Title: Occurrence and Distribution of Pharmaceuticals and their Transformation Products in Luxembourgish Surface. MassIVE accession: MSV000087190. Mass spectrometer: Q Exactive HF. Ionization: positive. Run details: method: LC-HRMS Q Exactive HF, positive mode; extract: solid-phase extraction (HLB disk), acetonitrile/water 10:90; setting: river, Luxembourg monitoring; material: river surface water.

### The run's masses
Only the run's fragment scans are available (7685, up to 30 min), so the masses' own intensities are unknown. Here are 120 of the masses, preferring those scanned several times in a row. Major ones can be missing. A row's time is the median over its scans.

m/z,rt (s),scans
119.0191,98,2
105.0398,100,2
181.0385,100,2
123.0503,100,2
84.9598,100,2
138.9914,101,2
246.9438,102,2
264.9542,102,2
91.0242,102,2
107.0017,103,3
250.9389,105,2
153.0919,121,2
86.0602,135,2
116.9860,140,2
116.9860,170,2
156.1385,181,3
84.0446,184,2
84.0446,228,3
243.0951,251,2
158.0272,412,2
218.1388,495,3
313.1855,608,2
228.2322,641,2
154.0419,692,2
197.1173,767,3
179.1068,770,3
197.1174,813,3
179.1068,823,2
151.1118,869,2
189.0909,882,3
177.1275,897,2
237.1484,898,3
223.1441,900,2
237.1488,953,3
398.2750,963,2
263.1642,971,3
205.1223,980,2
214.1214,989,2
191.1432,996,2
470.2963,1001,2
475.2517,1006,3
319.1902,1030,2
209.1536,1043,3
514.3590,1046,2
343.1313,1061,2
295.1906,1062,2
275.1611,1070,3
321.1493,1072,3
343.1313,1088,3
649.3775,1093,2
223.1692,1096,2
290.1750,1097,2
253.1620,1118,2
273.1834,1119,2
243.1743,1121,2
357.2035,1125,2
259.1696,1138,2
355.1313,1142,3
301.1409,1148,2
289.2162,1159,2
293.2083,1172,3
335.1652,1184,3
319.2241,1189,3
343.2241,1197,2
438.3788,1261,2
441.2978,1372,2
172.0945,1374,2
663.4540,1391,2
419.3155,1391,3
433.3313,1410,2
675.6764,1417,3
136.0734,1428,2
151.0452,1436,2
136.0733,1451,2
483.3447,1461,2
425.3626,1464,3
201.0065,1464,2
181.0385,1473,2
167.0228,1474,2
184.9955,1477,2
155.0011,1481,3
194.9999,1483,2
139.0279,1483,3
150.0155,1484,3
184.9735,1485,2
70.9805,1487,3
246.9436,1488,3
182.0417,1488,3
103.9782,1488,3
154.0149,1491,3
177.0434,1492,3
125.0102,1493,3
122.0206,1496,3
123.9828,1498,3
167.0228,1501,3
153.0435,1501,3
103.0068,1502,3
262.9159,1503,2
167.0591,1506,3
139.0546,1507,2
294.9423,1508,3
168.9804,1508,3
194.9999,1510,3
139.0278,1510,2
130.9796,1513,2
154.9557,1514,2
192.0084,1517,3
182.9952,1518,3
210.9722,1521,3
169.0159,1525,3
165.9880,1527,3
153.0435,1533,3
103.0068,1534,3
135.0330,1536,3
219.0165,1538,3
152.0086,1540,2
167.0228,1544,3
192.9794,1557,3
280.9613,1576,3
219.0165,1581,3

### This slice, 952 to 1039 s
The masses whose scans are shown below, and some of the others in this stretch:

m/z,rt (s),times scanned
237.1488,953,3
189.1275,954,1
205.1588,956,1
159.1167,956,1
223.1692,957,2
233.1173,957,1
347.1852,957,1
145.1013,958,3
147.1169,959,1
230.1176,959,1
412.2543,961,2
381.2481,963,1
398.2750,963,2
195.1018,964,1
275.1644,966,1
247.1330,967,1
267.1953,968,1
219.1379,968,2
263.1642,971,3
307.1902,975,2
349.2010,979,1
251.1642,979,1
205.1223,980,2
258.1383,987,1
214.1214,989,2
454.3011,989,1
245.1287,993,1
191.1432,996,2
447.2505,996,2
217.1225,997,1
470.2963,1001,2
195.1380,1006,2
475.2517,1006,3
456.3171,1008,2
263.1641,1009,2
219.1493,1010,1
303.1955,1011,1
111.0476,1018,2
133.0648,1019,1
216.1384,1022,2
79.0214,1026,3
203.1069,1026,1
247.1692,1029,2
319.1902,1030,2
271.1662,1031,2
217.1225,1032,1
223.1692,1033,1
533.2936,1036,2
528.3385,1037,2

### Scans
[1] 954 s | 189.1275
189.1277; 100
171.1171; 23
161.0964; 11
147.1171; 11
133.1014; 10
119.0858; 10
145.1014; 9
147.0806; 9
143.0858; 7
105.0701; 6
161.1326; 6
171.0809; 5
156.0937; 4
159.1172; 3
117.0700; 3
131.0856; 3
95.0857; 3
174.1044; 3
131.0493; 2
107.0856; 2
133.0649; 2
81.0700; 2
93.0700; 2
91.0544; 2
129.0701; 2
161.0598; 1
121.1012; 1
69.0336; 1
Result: Ion formula C13H17O+; adduct and structure open. (p = 1.00).
Peak assignments: 69.0336: C4H5O+; 81.0700: C6H9+; 91.0544: C7H7+ (loss of C6H10O); 93.0700: C7H9+ (loss of C6H8O); 95.0857: C7H11+ (loss of C6H6O); 105.0701: C8H9+ (loss of C5H8O); 107.0856: C8H11+ (loss of C5H6O); 117.0700: C9H9+ (loss of C4H8O); 119.0858: C9H11+ (loss of C4H6O); 121.1012: C9H13+ (loss of C4H4O); 129.0701: C10H9+ (loss of C3H8O); 131.0493: C9H7O+ (loss of C4H10); 131.0856: C10H11+ (loss of C3H6O); 133.0649: C9H9O+ (loss of C4H8); 133.1014: C10H13+ (loss of C3H4O); 143.0858: C11H11+ (loss of C2H6O); 145.1014: C11H13+ (loss of C2H4O); 147.0806: C10H11O+ (loss of C3H6); 147.1171: C11H15+ (loss of C2H2O); 156.0937: C12H12+•; 159.1172: C12H15+ (loss of CH2O); 161.0964: C11H13O+ (loss of C2H4); 161.1326: C12H17+ (loss of CO); 171.1171: C13H15+ (loss of H2O); 174.1044: C12H14O+•; 189.1277: C13H17O+ (precursor)

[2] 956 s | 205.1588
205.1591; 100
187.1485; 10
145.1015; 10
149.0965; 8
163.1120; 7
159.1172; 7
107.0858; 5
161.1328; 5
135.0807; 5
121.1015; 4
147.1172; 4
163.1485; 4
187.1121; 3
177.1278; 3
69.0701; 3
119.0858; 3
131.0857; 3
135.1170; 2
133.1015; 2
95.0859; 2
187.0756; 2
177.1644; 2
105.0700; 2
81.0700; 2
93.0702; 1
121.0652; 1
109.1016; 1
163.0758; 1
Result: Ion formula C14H21O+; adduct and structure open. (p = 1.00).
Peak assignments: 69.0701: C5H9+; 81.0700: C6H9+; 93.0702: C7H9+; 95.0859: C7H11+; 105.0700: C8H9+; 107.0858: C8H11+ (loss of C6H10O); 109.1016: C8H13+ (loss of C6H8O); 119.0858: C9H11+ (loss of C5H10O); 121.0652: C8H9O+ (loss of C6H12); 121.1015: C9H13+ (loss of C5H8O); 131.0857: C10H11+ (loss of C4H10O); 133.1015: C10H13+ (loss of C4H8O); 135.0807: C9H11O+ (loss of C5H10); 135.1170: C10H15+ (loss of C4H6O); 145.1015: C11H13+ (loss of C3H8O); 147.1172: C11H15+ (loss of C3H6O); 149.0965: C10H13O+ (loss of C4H8); 159.1172: C12H15+ (loss of C2H6O); 161.1328: C12H17+ (loss of C2H4O); 163.1120: C11H15O+ (loss of C3H6); 163.1485: C12H19+ (loss of C2H2O); 177.1278: C12H17O+ (loss of C2H4); 177.1644: C13H21+ (loss of CO); 187.1485: C14H19+ (loss of H2O); 205.1591: C14H21O+ (precursor)

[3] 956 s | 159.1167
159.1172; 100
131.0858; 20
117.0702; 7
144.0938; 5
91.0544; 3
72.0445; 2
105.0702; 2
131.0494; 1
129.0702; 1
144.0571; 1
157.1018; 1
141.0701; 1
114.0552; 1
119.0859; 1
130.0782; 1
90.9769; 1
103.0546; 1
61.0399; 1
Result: Ion formula C12H15+; adduct and structure open. (p = 1.00).
Peak assignments: 91.0544: C7H7+ (loss of C5H8); 105.0702: C8H9+ (loss of C4H6); 117.0702: C9H9+ (loss of C3H6); 119.0859: C9H11+ (loss of C3H4); 129.0702: C10H9+ (loss of C2H6); 131.0858: C10H11+ (loss of C2H4); 144.0938: C11H12+•; 159.1172: C12H15+ (precursor)

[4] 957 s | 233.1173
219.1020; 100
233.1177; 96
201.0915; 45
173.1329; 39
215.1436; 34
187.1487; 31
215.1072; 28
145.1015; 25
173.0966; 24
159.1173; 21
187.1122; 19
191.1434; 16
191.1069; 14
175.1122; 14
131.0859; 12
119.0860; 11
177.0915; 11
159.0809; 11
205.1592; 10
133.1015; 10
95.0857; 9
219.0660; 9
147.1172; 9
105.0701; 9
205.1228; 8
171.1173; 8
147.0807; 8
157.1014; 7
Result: Ion formula C14H17O3+; adduct and structure open. (p = 1.00).
Peak assignments: 95.0857: C7H11+; 105.0701: C8H9+; 119.0860: C9H11+; 131.0859: C10H11+; 133.1015: C10H13+; 145.1015: C11H13+ (loss of C3H4O3); 147.0807: C10H11O+ (loss of C4H6O2); 147.1172: C11H15+ (loss of C3H2O3); 157.1014: C12H13+ (loss of C2H4O3); 159.0809: C11H11O+ (loss of C3H6O2); 159.1173: C12H15+ (loss of C2H2O3); 171.1173: C13H15+ (loss of CH2O3); 173.0966: C12H13O+ (loss of C2H4O2); 175.1122: C12H15O+ (loss of C2H2O2); 177.0915: C11H13O2+ (loss of C3H4O); 187.1122: C13H15O+ (loss of CH2O2); 191.1069: C12H15O2+ (loss of C2H2O); 201.0915: C13H13O2+ (loss of CH4O); 205.1228: C13H17O2+ (loss of CO); 215.1072: C14H15O2+ (loss of H2O); 219.1020: C13H15O3+ (loss of CH2); 233.1177: C14H17O3+ (precursor)

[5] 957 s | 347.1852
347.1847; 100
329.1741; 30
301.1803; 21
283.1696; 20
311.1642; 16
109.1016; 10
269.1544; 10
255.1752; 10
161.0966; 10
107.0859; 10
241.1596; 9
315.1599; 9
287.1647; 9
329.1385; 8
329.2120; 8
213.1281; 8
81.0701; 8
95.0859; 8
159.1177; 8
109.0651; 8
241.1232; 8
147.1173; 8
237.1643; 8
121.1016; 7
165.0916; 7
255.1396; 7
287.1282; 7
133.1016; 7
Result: Ion formula C20H27O5+; adduct and structure open. (p = 0.99).
Peak assignments: 81.0701: C6H9+; 95.0859: C7H11+; 107.0859: C8H11+; 109.0651: C7H9O+; 109.1016: C8H13+; 121.1016: C9H13+; 133.1016: C10H13+; 147.1173: C11H15+; 159.1177: C12H15+; 161.0966: C11H13O+; 165.0916: C10H13O2+; 213.1281: C15H17O+; 237.1643: C18H21+; 241.1232: C16H17O2+; 241.1596: C17H21O+; 255.1396: C17H19O2+ (loss of C3H8O3); 255.1752: C18H23O+ (loss of C2H4O4); 269.1544: C18H21O2+ (loss of C2H6O3); 283.1696: C19H23O2+ (loss of CH2O2 + H2O); 287.1282: C17H19O4+ (loss of C3H8O); 287.1647: C18H23O3+ (loss of C2H4O2); 301.1803: C19H25O3+ (loss of CH2O2); 311.1642: C20H23O3+ (loss of 2 H2O); 315.1599: C19H23O4+ (loss of CH4O); 329.1741: C20H25O4+ (loss of H2O); 347.1847: C20H27O5+ (precursor)

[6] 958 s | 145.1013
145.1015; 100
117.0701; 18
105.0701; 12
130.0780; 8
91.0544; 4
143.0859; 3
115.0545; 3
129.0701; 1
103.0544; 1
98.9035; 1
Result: Ion formula C11H13+; adduct and structure open. (p = 1.00).
Peak assignments: 91.0544: C7H7+ (loss of C4H6); 103.0544: C8H7+ (loss of C3H6); 105.0701: C8H9+ (loss of C3H4); 115.0545: C9H7+ (loss of C2H6); 117.0701: C9H9+ (loss of C2H4); 129.0701: C10H9+ (loss of CH4); 130.0780: C10H10+•; 145.1015: C11H13+ (precursor)

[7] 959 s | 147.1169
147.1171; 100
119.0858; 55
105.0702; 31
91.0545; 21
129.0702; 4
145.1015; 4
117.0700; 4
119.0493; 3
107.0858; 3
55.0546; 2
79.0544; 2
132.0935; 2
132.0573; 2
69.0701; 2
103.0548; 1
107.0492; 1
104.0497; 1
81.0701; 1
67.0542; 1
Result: Ion formula C11H15+; adduct and structure open. (p = 1.00).
Peak assignments: 55.0546: C4H7+ (loss of C7H8); 79.0544: C6H7+ (loss of C5H8); 91.0545: C7H7+ (loss of C4H8); 105.0702: C8H9+ (loss of C3H6); 107.0858: C8H11+ (loss of C3H4); 117.0700: C9H9+ (loss of C2H6); 119.0858: C9H11+ (loss of C2H4); 147.1171: C11H15+ (precursor)

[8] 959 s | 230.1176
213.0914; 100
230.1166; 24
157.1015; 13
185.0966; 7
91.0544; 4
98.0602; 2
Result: Ion formula C14H16NO2+; adduct and structure open. (p = 0.99).
Peak assignments: 157.1015: C12H13+ (loss of C2H3NO2); 185.0966: C13H13O+ (loss of CH3NO); 213.0914: C14H13O2+ (loss of NH3); 230.1166: C14H16NO2+ (precursor)

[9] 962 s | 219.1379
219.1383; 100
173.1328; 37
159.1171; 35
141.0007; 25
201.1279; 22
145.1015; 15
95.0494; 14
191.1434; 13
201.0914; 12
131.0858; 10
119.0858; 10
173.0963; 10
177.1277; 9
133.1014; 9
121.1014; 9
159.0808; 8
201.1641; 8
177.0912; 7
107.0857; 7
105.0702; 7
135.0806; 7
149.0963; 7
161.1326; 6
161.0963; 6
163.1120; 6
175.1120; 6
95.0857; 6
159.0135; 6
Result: Ion formula C14H19O2+; adduct and structure open. (p = 1.00).
Peak assignments: 95.0494: C6H7O+; 95.0857: C7H11+; 105.0702: C8H9+; 107.0857: C8H11+; 119.0858: C9H11+; 121.1014: C9H13+ (loss of C5H6O2); 131.0858: C10H11+ (loss of C4H8O2); 133.1014: C10H13+ (loss of C4H6O2); 135.0806: C9H11O+ (loss of C5H8O); 145.1015: C11H13+ (loss of C3H6O2); 149.0963: C10H13O+ (loss of C4H6O); 159.0808: C11H11O+ (loss of C3H8O); 159.1171: C12H15+ (loss of C2H4O2); 161.0963: C11H13O+ (loss of C3H6O); 161.1326: C12H17+ (loss of C2H2O2); 163.1120: C11H15O+ (loss of C3H4O); 173.0963: C12H13O+ (loss of C2H6O); 173.1328: C13H17+ (loss of CH2O2); 175.1120: C12H15O+ (loss of C2H4O); 177.0912: C11H13O2+ (loss of C3H6); 177.1277: C12H17O+ (loss of C2H2O); 191.1434: C13H19O+ (loss of CO); 201.1279: C14H17O+ (loss of H2O); 219.1383: C14H19O2+ (precursor)

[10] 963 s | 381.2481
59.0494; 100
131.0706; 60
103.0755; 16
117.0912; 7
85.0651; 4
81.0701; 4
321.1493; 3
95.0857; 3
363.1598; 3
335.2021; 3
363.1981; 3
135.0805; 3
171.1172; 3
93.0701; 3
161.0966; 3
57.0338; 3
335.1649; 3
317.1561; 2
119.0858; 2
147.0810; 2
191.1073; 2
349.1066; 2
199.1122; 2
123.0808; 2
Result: C18H37O8+; most likely C18H36O8 as [M+H]+. No structure assigned. (p = 0.93).
Peak assignments: 59.0494: C3H7O+; 103.0755: C5H11O2+; 117.0912: C6H13O2+; 131.0706: C6H11O3+
Candidates for C18H36O8 [M+H]+, with the chance of each: CC(O)COC(C)COC(C)COC(C)COC(C)COC(C)C(=O)O (in silico): 0.18; CC(O)COC(C)COC(C)COC(C)C(=O)OC(C)COC(C)CO: 0.05; CC(O)COC(C)COC(C)COC(C)COC(C)COCCC(=O)O: 0.03; not listed: 0.74

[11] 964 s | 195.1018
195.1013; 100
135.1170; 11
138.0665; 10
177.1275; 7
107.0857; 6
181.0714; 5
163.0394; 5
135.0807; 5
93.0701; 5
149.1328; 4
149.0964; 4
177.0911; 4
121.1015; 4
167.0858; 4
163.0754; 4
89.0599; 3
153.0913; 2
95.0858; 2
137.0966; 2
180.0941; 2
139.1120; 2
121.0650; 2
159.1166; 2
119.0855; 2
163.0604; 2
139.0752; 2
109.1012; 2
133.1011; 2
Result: Ion formula C11H15O3+; adduct and structure open. (p = 1.00).
Peak assignments: 93.0701: C7H9+; 95.0858: C7H11+; 107.0857: C8H11+ (loss of C3H4O3); 109.1012: C8H13+ (loss of C3H2O3); 119.0855: C9H11+ (loss of C2H4O3); 121.0650: C8H9O+ (loss of C3H6O2); 121.1015: C9H13+ (loss of C2H2O3); 133.1011: C10H13+ (loss of CH2O3); 135.0807: C9H11O+ (loss of C2H4O2); 137.0966: C9H13O+ (loss of C2H2O2); 139.0752: C8H11O2+ (loss of C3H4O); 139.1120: C9H15O+ (loss of C2O2); 149.0964: C10H13O+ (loss of CH2O2); 153.0913: C9H13O2+ (loss of C2H2O); 163.0754: C10H11O2+ (loss of CH4O); 177.0911: C11H13O2+ (loss of H2O); 195.1013: C11H15O3+ (precursor)

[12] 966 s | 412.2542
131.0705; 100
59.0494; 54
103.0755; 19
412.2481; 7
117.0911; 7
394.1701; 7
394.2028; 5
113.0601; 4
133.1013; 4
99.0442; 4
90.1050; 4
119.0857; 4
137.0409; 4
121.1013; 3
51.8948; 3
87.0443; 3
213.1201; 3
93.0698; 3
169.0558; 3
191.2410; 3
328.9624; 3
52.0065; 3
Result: C18H38NO9+; most likely C18H34O9 as [M+NH4]+. No structure assigned. (p = 0.92).
Peak assignments: 59.0494: C3H7O+; 103.0755: C5H11O2+; 113.0601: C6H9O2+; 117.0911: C6H13O2+; 131.0705: C6H11O3+

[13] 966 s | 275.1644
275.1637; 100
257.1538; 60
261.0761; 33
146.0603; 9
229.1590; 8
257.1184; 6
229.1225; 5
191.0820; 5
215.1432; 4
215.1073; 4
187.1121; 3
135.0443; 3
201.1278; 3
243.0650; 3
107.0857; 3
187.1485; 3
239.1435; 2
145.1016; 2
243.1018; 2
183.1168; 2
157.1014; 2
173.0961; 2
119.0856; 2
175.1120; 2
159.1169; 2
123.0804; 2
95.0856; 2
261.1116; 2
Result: Ion formula C17H23O3+; adduct and structure open. (p = 0.99).
Peak assignments: 107.0857: C8H11+; 135.0443: C8H7O2+; 145.1016: C11H13+; 187.1121: C13H15O+ (loss of C4H8O2); 187.1485: C14H19+ (loss of C3H4O3); 201.1278: C14H17O+ (loss of C3H6O2); 215.1073: C14H15O2+ (loss of C3H8O); 215.1432: C15H19O+ (loss of C2H4O2); 229.1225: C15H17O2+ (loss of C2H6O); 229.1590: C16H21O+ (loss of CH2O2); 239.1435: C17H19O+ (loss of 2 H2O); 257.1538: C17H21O2+ (loss of H2O); 275.1637: C17H23O3+ (precursor)

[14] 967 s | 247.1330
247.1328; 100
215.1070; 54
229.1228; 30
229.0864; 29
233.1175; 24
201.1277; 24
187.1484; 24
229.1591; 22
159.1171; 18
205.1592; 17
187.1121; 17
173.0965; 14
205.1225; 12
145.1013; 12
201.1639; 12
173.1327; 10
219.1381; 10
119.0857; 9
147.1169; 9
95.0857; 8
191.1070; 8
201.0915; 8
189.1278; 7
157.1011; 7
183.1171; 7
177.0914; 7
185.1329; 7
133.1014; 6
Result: Ion formula C15H19O3+; adduct and structure open. (p = 1.00).
Peak assignments: 95.0857: C7H11+; 119.0857: C9H11+; 133.1014: C10H13+; 145.1013: C11H13+; 147.1169: C11H15+; 157.1011: C12H13+ (loss of C3H6O3); 159.1171: C12H15+ (loss of C3H4O3); 173.0965: C12H13O+ (loss of C3H6O2); 173.1327: C13H17+ (loss of C2H2O3); 177.0914: C11H13O2+ (loss of C4H6O); 183.1171: C14H15+ (loss of CH2O2 + H2O); 185.1329: C14H17+ (loss of CH2O3); 187.1121: C13H15O+ (loss of C2H4O2); 189.1278: C13H17O+ (loss of C2H2O2); 191.1070: C12H15O2+ (loss of C3H4O); 201.0915: C13H13O2+ (loss of C2H6O); 201.1277: C14H17O+ (loss of CH2O2); 205.1225: C13H17O2+ (loss of C2H2O); 215.1070: C14H15O2+ (loss of CH4O); 219.1381: C14H19O2+ (loss of CO); 229.1228: C15H17O2+ (loss of H2O); 233.1175: C14H17O3+ (loss of CH2); 247.1328: C15H19O3+ (precursor)

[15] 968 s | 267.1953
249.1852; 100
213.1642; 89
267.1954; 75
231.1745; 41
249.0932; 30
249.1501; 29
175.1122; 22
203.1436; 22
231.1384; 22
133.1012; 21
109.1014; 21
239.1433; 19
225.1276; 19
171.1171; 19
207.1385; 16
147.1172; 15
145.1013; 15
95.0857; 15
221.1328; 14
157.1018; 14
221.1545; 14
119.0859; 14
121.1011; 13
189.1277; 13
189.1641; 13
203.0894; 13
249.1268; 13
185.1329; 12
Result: Ion formula C16H27O3+; adduct and structure open. (p = 1.00).
Peak assignments: 95.0857: C7H11+; 109.1014: C8H13+; 119.0859: C9H11+; 121.1011: C9H13+; 133.1012: C10H13+; 145.1013: C11H13+; 147.1172: C11H15+; 171.1171: C13H15+; 185.1329: C14H17+; 189.1277: C13H17O+; 189.1641: C14H21+ (loss of C2H6O3); 203.1436: C14H19O+; 207.1385: C13H19O2+ (loss of C3H8O); 213.1642: C16H21+ (loss of 3 H2O); 221.1545: C14H21O2+ (loss of C2H6O); 231.1745: C16H23O+ (loss of 2 H2O); 249.1852: C16H25O2+ (loss of H2O); 267.1954: C16H27O3+ (precursor)

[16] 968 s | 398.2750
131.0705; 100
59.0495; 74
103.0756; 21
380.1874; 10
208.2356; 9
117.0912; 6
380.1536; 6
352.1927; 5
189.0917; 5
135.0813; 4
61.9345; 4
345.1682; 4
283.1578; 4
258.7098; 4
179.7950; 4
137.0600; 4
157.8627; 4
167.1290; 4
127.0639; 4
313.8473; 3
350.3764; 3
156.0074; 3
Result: Appears at about the same time as scan 10, and together they fit one molecule, C18H36O8, as [M+H]+ there and [M+NH4]+ here. That would make the ion C18H40NO8+.
Peak assignments: 59.0495: C3H7O+; 103.0756: C5H11O2+; 117.0912: C6H13O2+; 131.0705: C6H11O3+; 135.0813: C9H11O+; 189.0917: C12H13O2+
Candidates for C18H36O8 [M+NH4]+, with the chance of each: CC(O)COC(C)COC(C)COC(C)COC(C)COC(C)C(=O)O (in silico): 0.20; CC(O)COC(C)COC(C)COC(C)C(=O)OC(C)COC(C)CO: 0.03; not listed: 0.77

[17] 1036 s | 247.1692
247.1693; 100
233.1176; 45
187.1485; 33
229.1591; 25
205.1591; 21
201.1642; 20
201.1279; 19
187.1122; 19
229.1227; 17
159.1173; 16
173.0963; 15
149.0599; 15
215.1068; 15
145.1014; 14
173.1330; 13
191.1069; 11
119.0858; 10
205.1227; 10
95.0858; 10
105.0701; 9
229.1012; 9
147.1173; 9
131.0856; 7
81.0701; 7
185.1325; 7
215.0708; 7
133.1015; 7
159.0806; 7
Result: Ion formula C16H23O2+; adduct and structure open. (p = 0.99).
Peak assignments: 81.0701: C6H9+; 95.0858: C7H11+; 105.0701: C8H9+; 119.0858: C9H11+; 131.0856: C10H11+; 133.1015: C10H13+; 145.1014: C11H13+; 147.1173: C11H15+; 149.0599: C9H9O2+ (loss of C7H14); 159.0806: C11H11O+ (loss of C5H12O); 159.1173: C12H15+ (loss of C4H8O2); 173.0963: C12H13O+ (loss of C4H10O); 173.1330: C13H17+ (loss of C3H6O2); 185.1325: C14H17+ (loss of C2H6O2); 187.1122: C13H15O+ (loss of C3H8O); 187.1485: C14H19+ (loss of C2H4O2); 191.1069: C12H15O2+ (loss of C4H8); 201.1279: C14H17O+ (loss of C2H6O); 201.1642: C15H21+ (loss of CH2O2); 205.1227: C13H17O2+ (loss of C3H6); 205.1591: C14H21O+ (loss of C2H2O); 229.1591: C16H21O+ (loss of H2O); 247.1693: C16H23O2+ (precursor)

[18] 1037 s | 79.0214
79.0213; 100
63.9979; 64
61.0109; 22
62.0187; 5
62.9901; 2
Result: C2H6OS, seen as [M+H]+; assigned to Dimethyl sulfoxide, C[S+](C)[O-]. (p = 0.90).
Peak assignments: 61.0109: C2H5S+ (loss of H2O); 79.0213: C2H7OS+ (precursor)
Candidates for C2H6OS [M+H]+, with the chance of each: Dimethyl sulfoxide, C[S+](C)[O-]: 0.90; not listed: 0.10

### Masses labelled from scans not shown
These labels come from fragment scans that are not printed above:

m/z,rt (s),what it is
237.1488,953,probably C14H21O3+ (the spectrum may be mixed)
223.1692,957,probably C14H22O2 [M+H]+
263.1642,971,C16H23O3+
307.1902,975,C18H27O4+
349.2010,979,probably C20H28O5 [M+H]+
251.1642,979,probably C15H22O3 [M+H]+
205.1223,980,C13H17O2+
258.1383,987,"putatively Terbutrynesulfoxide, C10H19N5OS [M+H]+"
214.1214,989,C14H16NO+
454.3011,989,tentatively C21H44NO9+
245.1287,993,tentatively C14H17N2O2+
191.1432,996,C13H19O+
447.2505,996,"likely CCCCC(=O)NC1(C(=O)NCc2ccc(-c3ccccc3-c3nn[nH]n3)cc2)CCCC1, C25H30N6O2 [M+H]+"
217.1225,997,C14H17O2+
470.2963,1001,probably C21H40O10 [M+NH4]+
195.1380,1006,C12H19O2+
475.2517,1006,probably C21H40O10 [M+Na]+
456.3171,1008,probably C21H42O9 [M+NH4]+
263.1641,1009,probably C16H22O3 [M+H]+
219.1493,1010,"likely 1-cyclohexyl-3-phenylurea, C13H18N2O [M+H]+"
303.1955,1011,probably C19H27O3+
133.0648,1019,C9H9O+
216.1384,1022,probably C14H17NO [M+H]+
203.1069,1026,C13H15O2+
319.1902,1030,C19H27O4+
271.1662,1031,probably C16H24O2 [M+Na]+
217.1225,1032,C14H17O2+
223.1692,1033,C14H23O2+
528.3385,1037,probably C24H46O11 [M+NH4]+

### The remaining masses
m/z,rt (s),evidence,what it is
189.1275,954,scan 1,C13H17O+
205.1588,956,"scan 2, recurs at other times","C14H21O+ (perhaps background, or a peak's tail)"
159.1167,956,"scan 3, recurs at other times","C12H15+ (perhaps background, or a peak's tail)"
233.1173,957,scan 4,C14H17O3+
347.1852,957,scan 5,C20H27O5+
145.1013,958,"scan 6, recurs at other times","C11H13+ (perhaps background, or a peak's tail)"
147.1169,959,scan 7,C11H15+
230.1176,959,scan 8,C14H16NO2+
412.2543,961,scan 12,probably C18H34O9 [M+NH4]+
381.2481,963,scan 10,probably C18H36O8 [M+H]+
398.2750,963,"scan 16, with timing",probably [M+NH4]+ of the molecule that gives 381.2481 (C18H36O8)
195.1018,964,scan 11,C11H15O3+
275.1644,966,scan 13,C17H23O3+
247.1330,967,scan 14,C15H19O3+
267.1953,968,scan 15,C16H27O3+
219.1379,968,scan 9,C14H19O2+
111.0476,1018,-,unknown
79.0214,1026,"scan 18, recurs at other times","Dimethyl sulfoxide, C2H6OS [M+H]+, usually a lab contaminant (perhaps background, or a peak's tail)"
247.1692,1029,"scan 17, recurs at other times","C16H23O2+ (perhaps background, or a peak's tail)"
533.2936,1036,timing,probably [M+Na]+ of the molecule that gives 528.3385 (C24H46O11)

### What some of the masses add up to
- At 963 s, 2 masses probably come from one molecule, C18H36O8: 381.2481 [M+H]+ and 398.2750 [M+NH4]+.
- At 1037 s, 2 masses probably come from one molecule, C24H46O11: 528.3385 [M+NH4]+ and 533.2936 [M+Na]+.